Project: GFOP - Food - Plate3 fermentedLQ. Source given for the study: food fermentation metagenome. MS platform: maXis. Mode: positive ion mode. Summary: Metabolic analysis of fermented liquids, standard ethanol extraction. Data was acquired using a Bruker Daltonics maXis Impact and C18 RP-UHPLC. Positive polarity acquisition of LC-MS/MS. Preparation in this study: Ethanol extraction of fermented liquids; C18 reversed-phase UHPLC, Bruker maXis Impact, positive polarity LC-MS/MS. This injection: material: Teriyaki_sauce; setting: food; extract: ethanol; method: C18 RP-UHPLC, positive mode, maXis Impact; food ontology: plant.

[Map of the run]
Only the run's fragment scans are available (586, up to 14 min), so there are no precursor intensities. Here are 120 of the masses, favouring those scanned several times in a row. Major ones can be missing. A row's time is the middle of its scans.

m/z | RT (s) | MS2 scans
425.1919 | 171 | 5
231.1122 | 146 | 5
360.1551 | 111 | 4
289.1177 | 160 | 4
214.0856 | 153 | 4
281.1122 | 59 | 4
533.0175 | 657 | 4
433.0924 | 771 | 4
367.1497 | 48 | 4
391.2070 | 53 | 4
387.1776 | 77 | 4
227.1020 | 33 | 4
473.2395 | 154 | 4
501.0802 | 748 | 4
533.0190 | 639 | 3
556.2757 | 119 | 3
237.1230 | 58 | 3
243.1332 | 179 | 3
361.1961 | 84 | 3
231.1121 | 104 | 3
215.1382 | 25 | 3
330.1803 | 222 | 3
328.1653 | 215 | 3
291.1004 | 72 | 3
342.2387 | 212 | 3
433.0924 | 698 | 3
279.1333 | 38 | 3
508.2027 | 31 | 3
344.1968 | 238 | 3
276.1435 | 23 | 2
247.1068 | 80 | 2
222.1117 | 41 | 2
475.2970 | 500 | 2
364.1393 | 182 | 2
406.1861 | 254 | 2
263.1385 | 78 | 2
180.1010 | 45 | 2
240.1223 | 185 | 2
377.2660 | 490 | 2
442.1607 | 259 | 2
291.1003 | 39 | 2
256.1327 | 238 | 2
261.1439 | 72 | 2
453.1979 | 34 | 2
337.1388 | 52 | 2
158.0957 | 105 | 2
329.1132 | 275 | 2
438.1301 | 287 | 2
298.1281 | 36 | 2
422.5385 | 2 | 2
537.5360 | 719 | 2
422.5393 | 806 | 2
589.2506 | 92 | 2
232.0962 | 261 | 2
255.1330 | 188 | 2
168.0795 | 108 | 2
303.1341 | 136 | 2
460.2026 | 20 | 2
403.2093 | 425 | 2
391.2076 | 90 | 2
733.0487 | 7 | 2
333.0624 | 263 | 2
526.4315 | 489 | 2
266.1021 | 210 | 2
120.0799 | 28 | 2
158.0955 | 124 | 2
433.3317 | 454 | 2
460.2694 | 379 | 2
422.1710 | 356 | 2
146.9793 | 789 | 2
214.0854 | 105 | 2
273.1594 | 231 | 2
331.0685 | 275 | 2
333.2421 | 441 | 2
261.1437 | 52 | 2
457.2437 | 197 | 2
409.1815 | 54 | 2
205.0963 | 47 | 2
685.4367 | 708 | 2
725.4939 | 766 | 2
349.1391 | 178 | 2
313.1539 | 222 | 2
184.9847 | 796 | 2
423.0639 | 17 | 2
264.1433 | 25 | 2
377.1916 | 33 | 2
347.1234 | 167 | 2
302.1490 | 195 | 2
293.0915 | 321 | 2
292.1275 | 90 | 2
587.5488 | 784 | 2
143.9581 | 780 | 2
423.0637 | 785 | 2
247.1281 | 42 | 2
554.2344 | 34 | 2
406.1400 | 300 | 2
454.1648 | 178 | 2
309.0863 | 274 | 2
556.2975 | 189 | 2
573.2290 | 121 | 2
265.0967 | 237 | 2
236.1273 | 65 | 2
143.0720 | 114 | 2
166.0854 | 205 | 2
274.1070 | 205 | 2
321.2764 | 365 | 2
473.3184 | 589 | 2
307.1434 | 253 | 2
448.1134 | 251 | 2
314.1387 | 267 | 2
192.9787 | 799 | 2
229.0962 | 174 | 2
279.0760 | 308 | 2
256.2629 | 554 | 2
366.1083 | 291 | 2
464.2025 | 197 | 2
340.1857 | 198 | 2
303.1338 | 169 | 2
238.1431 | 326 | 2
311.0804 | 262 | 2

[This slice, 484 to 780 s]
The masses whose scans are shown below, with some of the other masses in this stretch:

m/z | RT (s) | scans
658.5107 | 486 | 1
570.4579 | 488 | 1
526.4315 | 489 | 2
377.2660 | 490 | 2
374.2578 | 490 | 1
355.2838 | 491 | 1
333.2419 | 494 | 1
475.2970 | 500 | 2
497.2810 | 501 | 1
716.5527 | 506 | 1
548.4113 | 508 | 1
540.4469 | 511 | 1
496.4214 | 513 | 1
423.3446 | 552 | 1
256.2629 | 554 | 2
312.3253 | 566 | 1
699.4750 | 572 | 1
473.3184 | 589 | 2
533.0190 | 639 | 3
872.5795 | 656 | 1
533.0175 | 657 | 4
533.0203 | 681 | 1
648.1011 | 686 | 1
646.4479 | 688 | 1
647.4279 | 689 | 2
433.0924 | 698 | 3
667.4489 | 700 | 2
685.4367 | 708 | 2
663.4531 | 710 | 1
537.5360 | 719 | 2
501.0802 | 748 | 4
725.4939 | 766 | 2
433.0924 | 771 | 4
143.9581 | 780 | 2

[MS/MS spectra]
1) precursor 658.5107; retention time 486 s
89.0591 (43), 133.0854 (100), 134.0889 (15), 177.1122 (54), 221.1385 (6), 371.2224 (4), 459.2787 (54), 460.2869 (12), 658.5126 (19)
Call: Ion C33H72NO11+, likely [M+NH4]+ of C33H68O11; structure open. Likely class: Organooxygen compounds.
Structure candidates for C33H68O11 [M+NH4]+, most likely first:
CCCCCCCCCCCC(C)OCCOCCOCCOCCOCCOCCOCCOCCOCCOCCO: 13%
C13-Alcohol-10-ethoxylate, CCCCCCCCCCCCCOCCOCCOCCOCCOCCOCCOCCOCCOCCOCCO: 11%
none of these: 76%
Peak formulas, by exact mass:
89.0591: C4H9O2+
133.0854: C6H13O3+
177.1122: C8H17O4+
459.2787: C20H43O11+
658.5126: precursor

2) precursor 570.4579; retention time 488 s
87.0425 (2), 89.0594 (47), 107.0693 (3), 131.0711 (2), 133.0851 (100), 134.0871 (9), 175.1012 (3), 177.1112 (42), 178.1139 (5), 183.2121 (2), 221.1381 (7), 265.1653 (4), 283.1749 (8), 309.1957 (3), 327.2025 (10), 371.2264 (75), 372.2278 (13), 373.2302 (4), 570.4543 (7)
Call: Ion C29H64NO9+, likely [M+NH4]+ of C29H60O9; structure open. Likely class: Organooxygen compounds.
Structure candidates for C29H60O9 [M+NH4]+, most likely first:
CCCCCCCCCCCC(C)OCCOCCOCCOCCOCCOCCOCCOCCO: 26%
CCCCCCCCCCCCCOCCOCCOCCOCCOCCOCCOCCOCCO: 14%
CCCCCCCCCCC(CC)OCCOCCOCCOCCOCCOCCOCCOCCO (in silico): 4%
CCCCCCC(CCCCCC)OCCOCCOCCOCCOCCOCCOCCOCCO (in silico): 3%
none of these: 53%
Peak formulas, by exact mass:
89.0594: C4H9O2+
133.0851: C6H13O3+
177.1112: C8H17O4+
221.1381: C10H21O5+
283.1749: C12H27O7+
371.2264: C16H35O9+
570.4543: precursor

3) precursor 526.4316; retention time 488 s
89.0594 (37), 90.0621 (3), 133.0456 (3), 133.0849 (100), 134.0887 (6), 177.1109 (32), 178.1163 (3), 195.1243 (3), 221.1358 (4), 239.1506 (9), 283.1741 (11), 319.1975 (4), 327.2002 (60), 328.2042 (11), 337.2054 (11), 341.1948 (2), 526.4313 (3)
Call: Ion C27H60NO8+, likely [M+NH4]+ of C27H56O8; structure open. Likely class: Organooxygen compounds.
Structure candidates for C27H56O8 [M+NH4]+, most likely first:
CCCCCCCCCCCCCOCCOCCOCCOCCOCCOCCOCCO: 19%
CCCCCCCCCCCC(C)OCCOCCOCCOCCOCCOCCOCCO (in silico): 10%
none of these: 71%
Peak formulas, by exact mass:
283.1741: C12H27O7+
327.2002: C14H31O8+
526.4313: precursor

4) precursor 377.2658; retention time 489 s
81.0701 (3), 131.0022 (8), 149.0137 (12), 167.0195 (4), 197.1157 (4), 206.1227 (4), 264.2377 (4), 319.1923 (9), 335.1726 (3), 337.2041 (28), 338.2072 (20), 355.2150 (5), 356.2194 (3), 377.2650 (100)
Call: Ion formula C21H38NaO4+; adduct and structure open. Another ion of the same compound would help confirm this.

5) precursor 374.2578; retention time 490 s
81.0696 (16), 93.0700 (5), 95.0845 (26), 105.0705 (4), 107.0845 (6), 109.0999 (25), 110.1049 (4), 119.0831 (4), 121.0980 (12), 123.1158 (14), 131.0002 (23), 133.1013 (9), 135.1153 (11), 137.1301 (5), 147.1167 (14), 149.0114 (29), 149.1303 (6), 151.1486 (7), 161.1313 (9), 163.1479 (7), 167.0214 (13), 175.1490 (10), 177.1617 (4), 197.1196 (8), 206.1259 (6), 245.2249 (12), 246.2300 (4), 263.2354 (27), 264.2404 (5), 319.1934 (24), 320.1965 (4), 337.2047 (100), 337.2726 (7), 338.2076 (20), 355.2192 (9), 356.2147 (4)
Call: By mass alone: 163.1479 C12H19+, 161.1313 C12H17+, 147.1167 C11H15+, 123.1158 C9H15+, 109.0999 C8H13+, 107.0845 C8H11+, 95.0845 C7H11+, 93.0700 C7H9+, 81.0696 C6H9+.

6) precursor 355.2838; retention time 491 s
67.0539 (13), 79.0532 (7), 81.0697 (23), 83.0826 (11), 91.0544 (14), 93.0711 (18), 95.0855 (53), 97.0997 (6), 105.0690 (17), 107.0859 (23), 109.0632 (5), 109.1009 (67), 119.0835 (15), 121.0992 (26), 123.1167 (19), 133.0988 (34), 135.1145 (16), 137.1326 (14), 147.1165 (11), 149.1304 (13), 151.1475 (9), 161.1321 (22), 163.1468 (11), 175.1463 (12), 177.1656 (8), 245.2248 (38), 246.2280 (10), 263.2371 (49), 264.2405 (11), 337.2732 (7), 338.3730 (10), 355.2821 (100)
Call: Ion C21H39O4+, likely [M+H]+ of C21H38O4; structure open.
Peak formulas, by exact mass:
67.0539: C5H7+
79.0532: C6H7+
81.0697: C6H9+
91.0544: C7H7+
95.0855: C7H11+
97.0997: C7H13+
105.0690: C8H9+
107.0859: C8H11+
109.1009: C8H13+
123.1167: C9H15+
137.1326: C10H17+
147.1165: C11H15+
151.1475: C11H19+
161.1321: C12H17+
163.1468: C12H19+
175.1463: C13H19+
245.2248: C18H29+
337.2732: C21H37O3+
355.2821: precursor

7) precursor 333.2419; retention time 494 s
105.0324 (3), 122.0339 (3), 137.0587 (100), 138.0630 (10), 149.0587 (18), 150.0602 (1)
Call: Tentatively 10-Shogaol, CCCCCCCCCC=CC(=O)CCc1ccc(O)c(OC)c1 or a related isomer (C21H32O3, [M+H]+).
Structure candidates for C21H32O3 [M+H]+, most likely first:
10-Shogaol, CCCCCCCCCC=CC(=O)CCc1ccc(O)c(OC)c1: 22%
1-(4-hydroxy-3-methoxyphenyl)tetradec-3-en-5-one, CCCCCCCCCC(=O)C=CCCc1ccc(O)c(OC)c1: 12%
none of these: 66%
Peak formulas, by exact mass:
137.0587: C8H9O2+
149.0587: C9H9O2+

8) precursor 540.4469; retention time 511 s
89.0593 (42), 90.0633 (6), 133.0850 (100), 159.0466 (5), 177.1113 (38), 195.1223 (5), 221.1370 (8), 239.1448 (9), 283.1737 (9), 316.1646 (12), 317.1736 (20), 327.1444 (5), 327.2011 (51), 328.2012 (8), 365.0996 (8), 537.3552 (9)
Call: Ion C28H62NO8+, likely [M+NH4]+ of C28H58O8; structure open. Likely class: Organooxygen compounds.
Structure candidates for C28H58O8 [M+NH4]+, most likely first:
CCCCCCCCCCCCCCOCCOCCOCCOCCOCCOCCOCCO: 51%
CCCCCCCCCCCCC(C)OCCOCCOCCOCCOCCOCCOCCO (in silico): 3%
none of these: 46%
Peak formulas, by exact mass:
195.1223: C8H19O5+
283.1737: C12H27O7+
327.2011: C14H31O8+

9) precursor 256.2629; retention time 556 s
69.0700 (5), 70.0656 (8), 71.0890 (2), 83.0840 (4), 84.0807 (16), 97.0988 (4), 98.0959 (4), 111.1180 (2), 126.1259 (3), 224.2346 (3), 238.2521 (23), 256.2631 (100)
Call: Ion C16H34NO+, likely [M+H]+ of C16H33NO; structure open.
Peak formulas, by exact mass:
69.0700: C5H9+
70.0656: C4H8N+
84.0807: C5H10N+
98.0959: C6H12N+
238.2521: C16H32N+
256.2631: precursor

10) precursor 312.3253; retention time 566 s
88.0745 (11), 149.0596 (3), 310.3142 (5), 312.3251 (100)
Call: Ion formula C20H42NO+; adduct and structure open.
Structure candidates for C20H41NO [M+H]+, most likely first:
4-hexadecylmorpholine, CCCCCCCCCCCCCCCCN1CCOCC1: 12%
none of these: 88%
Peak formulas, by exact mass:
88.0745: C4H10NO+
312.3251: precursor

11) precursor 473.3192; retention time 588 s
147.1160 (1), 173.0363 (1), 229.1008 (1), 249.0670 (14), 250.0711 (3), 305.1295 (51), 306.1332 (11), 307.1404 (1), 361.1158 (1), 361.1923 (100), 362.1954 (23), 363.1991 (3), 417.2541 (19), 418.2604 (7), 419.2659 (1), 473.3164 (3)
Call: Ion C29H46O3P+, likely [M+H]+ of C29H45O3P; structure open. Likely class: Benzene and substituted derivatives.
Structure candidates for C29H45O3P [M+H]+, most likely first:
CC(C)(C)c1ccc(OP(C)(=O)Oc2ccc(C(C)(C)C)cc2C(C)(C)C)c(C(C)(C)C)c1: 25%
bis(2,4-ditert-butylphenyl) methyl phosphite, COP(Oc1ccc(C(C)(C)C)cc1C(C)(C)C)Oc1ccc(C(C)(C)C)cc1C(C)(C)C: 14%
Cc1cc(C(C)(C)C)c(OP(O)Oc2ccc(C(C)(C)C)cc2C(C)(C)C)c(C(C)(C)C)c1: 11%
none of these: 50%
Peak formulas, by exact mass:
249.0670: C13H14O3P+
305.1295: C17H22O3P+
361.1923: C21H30O3P+
417.2541: C25H38O3P+
473.3164: precursor

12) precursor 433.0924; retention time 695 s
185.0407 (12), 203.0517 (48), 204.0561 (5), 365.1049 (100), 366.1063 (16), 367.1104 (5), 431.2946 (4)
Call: Formula candidates: C21H21O8S+ 0.24; C19H22NaO8S+ 0.15.

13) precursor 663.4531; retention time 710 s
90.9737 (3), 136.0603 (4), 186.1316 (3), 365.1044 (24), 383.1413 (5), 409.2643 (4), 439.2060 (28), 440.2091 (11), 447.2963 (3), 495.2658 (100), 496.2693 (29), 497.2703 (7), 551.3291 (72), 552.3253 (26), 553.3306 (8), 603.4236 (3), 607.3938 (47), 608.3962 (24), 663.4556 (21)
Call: Tentative composition C42H64O4P+. Another ion of the same compound would help confirm this.

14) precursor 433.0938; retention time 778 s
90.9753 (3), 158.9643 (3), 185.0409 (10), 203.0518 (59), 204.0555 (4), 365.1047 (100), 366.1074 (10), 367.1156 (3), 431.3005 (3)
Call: Formula candidates: C21H21O8S+ 0.90. If right, neutral C21H20O8S, [M+H]+. Assuming C21H21O8S+: fragment formulas: 203.0518 C12H11OS+, 185.0409 C12H9S+.

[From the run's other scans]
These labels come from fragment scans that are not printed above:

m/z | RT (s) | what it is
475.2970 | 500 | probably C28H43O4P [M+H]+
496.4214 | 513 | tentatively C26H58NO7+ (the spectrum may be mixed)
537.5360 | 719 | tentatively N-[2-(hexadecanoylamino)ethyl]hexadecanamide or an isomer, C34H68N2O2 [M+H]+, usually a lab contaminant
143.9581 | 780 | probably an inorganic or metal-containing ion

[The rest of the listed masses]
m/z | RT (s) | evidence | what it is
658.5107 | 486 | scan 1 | probably C33H68O11 [M+NH4]+
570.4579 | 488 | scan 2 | probably C29H60O9 [M+NH4]+
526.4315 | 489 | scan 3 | probably C27H56O8 [M+NH4]+
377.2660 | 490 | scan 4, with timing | probably [M+Na]+ of the molecule that gives 355.2838 (C21H38O4)
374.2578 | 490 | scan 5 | unassigned
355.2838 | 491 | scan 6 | probably C21H38O4 [M+H]+
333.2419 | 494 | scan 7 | tentatively 10-Shogaol or an isomer, C21H32O3 [M+H]+
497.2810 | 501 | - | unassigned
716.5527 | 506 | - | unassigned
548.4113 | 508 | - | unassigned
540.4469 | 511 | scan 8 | probably C28H58O8 [M+NH4]+
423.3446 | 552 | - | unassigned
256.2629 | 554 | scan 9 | probably C16H33NO [M+H]+
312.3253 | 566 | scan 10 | C20H42NO+
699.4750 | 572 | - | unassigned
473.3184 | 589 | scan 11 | probably C29H45O3P [M+H]+
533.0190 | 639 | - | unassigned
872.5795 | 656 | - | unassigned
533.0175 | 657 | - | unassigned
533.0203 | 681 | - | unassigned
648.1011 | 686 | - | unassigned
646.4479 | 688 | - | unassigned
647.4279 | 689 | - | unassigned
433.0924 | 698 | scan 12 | unassigned
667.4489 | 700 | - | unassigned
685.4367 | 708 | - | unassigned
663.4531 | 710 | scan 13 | tentatively C42H64O4P+
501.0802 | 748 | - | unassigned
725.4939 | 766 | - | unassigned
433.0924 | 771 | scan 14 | unassigned

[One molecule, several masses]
- At 491 s, 2 masses probably come from one molecule, C21H38O4: 355.2838 [M+H]+ and 377.2660 [M+Na]+.